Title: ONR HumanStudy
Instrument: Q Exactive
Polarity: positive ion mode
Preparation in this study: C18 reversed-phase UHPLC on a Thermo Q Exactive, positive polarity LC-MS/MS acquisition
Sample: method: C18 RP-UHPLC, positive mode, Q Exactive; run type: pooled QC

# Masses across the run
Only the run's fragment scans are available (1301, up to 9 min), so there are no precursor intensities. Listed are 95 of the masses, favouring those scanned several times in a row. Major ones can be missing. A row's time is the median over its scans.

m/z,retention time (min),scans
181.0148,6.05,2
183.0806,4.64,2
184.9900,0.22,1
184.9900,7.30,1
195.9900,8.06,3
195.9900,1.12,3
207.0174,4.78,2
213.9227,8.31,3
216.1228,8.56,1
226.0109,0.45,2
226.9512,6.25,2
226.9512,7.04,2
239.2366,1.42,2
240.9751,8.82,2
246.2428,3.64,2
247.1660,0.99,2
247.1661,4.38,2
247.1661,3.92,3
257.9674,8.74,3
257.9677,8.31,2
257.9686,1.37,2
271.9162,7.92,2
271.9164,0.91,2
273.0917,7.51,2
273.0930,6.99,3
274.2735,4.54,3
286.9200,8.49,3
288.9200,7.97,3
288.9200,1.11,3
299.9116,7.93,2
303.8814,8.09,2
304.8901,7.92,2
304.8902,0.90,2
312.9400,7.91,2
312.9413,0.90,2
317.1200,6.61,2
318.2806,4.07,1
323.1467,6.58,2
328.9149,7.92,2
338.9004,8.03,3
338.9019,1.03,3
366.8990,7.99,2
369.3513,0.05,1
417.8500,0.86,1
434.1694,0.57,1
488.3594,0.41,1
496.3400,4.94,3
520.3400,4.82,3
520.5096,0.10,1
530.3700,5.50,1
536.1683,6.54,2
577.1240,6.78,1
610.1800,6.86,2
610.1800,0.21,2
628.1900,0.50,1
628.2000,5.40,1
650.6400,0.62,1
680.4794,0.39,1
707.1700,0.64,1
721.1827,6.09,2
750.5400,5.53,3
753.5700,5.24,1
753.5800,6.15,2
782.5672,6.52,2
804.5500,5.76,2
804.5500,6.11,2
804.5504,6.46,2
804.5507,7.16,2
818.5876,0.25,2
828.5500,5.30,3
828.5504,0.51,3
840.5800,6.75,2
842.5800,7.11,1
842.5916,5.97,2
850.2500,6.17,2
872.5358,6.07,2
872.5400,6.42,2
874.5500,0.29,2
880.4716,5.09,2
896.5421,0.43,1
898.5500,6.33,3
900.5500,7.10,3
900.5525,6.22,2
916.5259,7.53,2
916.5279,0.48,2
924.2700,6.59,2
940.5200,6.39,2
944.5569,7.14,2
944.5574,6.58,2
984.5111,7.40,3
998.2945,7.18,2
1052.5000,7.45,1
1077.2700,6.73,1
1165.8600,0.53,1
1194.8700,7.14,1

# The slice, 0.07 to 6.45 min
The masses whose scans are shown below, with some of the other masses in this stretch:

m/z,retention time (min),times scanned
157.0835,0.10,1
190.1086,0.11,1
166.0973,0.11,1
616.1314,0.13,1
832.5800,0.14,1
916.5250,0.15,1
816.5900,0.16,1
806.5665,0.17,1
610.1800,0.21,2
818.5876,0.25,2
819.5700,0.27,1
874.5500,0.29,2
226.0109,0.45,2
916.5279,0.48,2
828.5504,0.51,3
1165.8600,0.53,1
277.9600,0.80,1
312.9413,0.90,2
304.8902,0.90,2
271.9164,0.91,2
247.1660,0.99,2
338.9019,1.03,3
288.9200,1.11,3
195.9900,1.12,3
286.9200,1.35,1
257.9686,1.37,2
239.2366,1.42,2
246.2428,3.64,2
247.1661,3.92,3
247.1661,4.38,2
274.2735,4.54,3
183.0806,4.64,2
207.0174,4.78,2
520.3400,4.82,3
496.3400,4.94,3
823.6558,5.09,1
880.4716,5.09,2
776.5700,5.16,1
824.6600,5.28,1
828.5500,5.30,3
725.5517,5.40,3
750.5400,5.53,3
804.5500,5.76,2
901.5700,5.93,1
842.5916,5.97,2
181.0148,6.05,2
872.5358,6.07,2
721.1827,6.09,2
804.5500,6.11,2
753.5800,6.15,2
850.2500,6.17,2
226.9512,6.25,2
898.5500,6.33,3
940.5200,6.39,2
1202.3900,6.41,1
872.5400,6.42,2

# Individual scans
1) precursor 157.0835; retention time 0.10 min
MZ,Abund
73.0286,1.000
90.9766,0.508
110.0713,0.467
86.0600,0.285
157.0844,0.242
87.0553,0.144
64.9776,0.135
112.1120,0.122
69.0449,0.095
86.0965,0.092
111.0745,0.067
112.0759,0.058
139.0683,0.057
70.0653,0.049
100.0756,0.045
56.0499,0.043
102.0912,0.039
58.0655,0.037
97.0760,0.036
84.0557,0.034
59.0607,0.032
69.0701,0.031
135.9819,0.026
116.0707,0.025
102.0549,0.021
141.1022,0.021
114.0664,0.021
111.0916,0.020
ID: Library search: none. Formula: undetermined.

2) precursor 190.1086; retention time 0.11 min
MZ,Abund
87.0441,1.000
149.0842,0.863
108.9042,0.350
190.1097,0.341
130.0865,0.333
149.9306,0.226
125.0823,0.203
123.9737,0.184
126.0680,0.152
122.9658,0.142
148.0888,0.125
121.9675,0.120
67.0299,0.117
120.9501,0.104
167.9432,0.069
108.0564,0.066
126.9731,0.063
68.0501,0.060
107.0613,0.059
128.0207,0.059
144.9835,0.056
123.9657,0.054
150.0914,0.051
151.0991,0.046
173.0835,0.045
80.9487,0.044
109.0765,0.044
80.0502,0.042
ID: Ion formula C9H12N5+; adduct and structure open. This scan alone may not settle the call. Some main peaks are unassigned, so the spectrum may be mixed.

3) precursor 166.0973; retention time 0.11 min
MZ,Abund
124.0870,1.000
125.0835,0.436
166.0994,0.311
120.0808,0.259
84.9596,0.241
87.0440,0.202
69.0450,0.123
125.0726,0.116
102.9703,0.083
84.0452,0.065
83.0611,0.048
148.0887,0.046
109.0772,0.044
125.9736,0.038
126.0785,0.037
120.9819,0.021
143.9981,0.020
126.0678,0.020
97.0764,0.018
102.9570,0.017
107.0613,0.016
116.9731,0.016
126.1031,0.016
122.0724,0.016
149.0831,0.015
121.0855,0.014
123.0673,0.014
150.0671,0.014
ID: Best ion formula, uncertain: C8H12N3O+. The call may need more than this one scan.
Fragment ions: 69.0450 = C3H5N2+ (loss of C5H7NO) | 83.0611 = C4H7N2+ (loss of C4H5NO) | 84.0452 = C4H6NO+ (loss of C4H6N2) | 124.0870 = C6H10N3+ (loss of C2H2O) | 166.0994 = C8H12N3O+ (precursor)

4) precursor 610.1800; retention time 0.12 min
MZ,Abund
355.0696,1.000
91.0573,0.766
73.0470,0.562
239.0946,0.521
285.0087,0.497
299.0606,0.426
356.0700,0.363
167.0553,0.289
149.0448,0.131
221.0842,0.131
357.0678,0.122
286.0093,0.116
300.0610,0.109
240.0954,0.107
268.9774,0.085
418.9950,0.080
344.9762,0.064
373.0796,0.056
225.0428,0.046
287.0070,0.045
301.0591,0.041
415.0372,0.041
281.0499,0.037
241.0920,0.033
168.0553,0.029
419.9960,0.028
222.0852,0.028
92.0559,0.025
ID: Reads as siloxane background ion.

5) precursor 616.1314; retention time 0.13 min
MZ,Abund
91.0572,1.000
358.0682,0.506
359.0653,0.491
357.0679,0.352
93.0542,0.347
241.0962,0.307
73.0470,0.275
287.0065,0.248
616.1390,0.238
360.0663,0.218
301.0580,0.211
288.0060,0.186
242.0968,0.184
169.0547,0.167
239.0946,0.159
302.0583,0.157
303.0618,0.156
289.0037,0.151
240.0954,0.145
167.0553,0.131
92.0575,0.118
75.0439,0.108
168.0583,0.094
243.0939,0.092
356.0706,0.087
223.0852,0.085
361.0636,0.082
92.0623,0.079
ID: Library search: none. Formula: undetermined.

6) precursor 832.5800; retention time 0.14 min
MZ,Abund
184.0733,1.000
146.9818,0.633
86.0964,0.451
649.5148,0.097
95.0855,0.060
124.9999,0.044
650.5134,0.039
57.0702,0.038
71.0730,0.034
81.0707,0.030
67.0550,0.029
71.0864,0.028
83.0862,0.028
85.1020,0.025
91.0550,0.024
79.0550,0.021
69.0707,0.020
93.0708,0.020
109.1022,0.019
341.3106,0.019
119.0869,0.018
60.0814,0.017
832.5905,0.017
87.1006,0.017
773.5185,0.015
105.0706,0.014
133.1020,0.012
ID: Best ion formula, uncertain: C46H84NNaO8P+. Class: Glycerophospholipids.
Fragment ions: 86.0964 = C5H12N+ | 95.0855 = C7H11+ | 146.9818 = C2H5NaO4P+ | 832.5905 = C46H84NNaO8P+ (precursor)

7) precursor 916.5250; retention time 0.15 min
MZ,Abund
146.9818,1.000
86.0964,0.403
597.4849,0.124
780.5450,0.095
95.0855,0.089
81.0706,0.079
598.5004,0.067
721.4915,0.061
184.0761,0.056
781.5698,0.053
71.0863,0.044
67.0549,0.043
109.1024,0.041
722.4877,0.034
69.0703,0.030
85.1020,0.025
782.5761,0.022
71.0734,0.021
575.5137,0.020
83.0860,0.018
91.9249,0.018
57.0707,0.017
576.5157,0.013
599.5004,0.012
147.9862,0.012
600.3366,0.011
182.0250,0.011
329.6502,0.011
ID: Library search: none. Formula: undetermined.

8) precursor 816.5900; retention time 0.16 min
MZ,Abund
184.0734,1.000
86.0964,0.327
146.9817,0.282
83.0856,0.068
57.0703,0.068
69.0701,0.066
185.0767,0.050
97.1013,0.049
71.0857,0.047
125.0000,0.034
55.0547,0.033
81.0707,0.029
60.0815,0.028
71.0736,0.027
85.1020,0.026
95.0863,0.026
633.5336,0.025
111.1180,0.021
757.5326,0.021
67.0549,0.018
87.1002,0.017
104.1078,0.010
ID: Best ion formula, uncertain: C46H84NNaO7P+. Class: Glycerophospholipids.
Fragment ions: 57.0703 = C4H9+ | 69.0701 = C5H9+ | 71.0857 = C5H11+ | 83.0856 = C6H11+ | 86.0964 = C5H12N+ | 97.1013 = C7H13+ | 146.9817 = C2H5NaO4P+

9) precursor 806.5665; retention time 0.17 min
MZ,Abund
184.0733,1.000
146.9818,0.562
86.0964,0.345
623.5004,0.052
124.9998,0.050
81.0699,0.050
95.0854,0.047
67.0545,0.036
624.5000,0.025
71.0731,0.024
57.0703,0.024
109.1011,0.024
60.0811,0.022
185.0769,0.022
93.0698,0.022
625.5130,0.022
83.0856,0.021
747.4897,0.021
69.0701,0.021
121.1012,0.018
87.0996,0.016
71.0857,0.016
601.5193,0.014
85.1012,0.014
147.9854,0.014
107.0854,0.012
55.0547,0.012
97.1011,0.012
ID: Best ion formula, uncertain: C44H82NNaO8P+. Class: Glycerophospholipids.
Fragment ions: 81.0699 = C6H9+ | 86.0964 = C5H12N+ | 95.0854 = C7H11+ | 146.9818 = C2H5NaO4P+

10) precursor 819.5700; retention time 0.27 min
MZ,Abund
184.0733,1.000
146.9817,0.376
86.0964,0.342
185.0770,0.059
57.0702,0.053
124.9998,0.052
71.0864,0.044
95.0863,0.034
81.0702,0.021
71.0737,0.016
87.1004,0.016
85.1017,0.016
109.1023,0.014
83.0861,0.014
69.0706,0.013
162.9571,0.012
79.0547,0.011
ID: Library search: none. Formula: undetermined.

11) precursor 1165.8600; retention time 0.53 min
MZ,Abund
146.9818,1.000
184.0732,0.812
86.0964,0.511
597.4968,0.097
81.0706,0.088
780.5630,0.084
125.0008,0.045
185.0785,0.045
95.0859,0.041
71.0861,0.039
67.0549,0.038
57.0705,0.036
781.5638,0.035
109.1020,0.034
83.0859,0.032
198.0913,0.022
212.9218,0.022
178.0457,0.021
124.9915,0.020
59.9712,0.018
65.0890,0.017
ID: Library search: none. Formula: undetermined.

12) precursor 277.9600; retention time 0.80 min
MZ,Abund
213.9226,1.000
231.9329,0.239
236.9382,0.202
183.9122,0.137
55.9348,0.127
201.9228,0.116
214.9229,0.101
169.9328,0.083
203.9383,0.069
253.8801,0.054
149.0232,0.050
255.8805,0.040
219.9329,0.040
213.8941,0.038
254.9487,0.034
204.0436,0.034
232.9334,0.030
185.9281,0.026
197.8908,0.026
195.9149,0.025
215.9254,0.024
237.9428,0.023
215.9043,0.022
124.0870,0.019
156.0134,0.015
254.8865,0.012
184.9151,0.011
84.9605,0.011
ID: Reads as inorganic or metal-containing ion.

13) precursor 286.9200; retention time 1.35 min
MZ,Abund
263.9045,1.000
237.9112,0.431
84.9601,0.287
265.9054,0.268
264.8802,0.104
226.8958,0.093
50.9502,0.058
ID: Reads as inorganic or metal-containing ion.

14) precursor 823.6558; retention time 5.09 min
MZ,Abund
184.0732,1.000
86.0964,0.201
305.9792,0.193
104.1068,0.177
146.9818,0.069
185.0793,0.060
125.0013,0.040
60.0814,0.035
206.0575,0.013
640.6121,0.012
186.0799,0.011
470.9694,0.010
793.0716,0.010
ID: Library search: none. Formula: undetermined.

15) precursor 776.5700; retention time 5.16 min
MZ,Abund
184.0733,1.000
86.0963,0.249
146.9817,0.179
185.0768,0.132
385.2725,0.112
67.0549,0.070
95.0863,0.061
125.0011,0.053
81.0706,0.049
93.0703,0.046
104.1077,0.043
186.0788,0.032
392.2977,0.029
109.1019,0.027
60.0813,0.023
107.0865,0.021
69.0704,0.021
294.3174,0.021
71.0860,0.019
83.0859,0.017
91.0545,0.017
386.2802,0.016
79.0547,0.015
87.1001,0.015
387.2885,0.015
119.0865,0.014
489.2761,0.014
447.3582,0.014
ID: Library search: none. Formula: undetermined.

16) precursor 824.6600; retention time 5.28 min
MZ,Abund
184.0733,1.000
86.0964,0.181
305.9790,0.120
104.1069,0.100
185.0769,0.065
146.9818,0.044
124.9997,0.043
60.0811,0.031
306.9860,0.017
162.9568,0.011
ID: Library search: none. Formula: undetermined.

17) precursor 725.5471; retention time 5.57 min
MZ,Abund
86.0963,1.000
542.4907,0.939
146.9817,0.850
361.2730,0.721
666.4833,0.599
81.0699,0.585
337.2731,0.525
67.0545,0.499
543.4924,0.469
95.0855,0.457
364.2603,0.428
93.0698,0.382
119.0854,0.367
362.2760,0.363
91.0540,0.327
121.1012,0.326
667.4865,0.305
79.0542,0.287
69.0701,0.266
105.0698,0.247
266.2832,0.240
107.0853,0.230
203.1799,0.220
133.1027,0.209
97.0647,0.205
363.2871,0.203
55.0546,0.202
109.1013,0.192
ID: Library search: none. Formula: undetermined.

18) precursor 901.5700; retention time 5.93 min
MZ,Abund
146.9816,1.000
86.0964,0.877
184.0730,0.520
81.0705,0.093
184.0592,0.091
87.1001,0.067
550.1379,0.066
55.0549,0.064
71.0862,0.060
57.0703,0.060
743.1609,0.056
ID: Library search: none. Formula: undetermined.

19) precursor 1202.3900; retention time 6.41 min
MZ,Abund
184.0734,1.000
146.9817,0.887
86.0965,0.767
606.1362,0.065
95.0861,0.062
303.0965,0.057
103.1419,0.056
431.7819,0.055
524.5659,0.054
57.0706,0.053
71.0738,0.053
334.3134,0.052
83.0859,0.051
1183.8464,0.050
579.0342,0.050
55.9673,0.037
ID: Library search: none. Formula: undetermined.

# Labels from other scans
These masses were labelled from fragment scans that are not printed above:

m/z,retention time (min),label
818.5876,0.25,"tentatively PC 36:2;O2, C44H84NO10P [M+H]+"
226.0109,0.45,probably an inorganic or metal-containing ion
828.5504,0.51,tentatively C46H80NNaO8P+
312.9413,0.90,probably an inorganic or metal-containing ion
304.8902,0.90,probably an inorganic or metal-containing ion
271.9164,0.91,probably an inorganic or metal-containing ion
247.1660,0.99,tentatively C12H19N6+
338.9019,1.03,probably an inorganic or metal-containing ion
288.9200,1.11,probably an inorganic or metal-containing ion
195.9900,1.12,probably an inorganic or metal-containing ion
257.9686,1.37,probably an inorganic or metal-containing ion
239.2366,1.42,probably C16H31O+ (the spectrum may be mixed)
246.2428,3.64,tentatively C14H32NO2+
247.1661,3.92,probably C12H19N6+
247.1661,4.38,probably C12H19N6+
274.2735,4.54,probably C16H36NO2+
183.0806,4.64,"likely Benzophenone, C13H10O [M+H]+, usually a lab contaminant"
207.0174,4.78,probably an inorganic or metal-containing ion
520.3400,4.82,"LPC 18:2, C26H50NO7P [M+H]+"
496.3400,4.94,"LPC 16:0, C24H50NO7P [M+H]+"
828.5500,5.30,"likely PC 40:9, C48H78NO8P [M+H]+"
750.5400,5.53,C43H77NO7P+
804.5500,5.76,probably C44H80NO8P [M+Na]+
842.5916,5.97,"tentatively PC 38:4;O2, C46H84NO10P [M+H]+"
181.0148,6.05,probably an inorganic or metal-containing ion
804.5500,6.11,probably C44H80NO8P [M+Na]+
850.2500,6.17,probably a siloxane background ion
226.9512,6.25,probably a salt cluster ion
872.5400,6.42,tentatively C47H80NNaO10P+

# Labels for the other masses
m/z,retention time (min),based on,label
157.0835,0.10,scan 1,not assigned
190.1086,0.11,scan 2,probably C9H12N5+ (the spectrum may be mixed)
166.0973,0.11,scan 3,tentatively C8H12N3O+
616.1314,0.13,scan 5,not assigned
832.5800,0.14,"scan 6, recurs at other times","tentatively C46H84NNaO8P+ (perhaps background, or a peak's tail)"
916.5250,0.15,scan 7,not assigned
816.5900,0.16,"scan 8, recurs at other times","tentatively C46H84NNaO7P+ (perhaps background, or a peak's tail)"
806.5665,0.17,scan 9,tentatively C44H82NNaO8P+
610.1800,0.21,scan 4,probably a siloxane background ion
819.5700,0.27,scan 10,not assigned
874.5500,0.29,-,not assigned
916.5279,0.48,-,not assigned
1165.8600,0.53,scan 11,not assigned
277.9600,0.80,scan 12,probably an inorganic or metal-containing ion
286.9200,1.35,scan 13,probably an inorganic or metal-containing ion
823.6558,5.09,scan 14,not assigned
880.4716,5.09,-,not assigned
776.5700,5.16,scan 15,not assigned
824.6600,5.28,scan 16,not assigned
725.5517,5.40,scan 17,not assigned
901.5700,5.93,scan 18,not assigned
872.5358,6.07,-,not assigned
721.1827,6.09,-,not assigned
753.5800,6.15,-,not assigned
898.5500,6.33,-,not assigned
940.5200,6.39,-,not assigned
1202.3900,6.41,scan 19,not assigned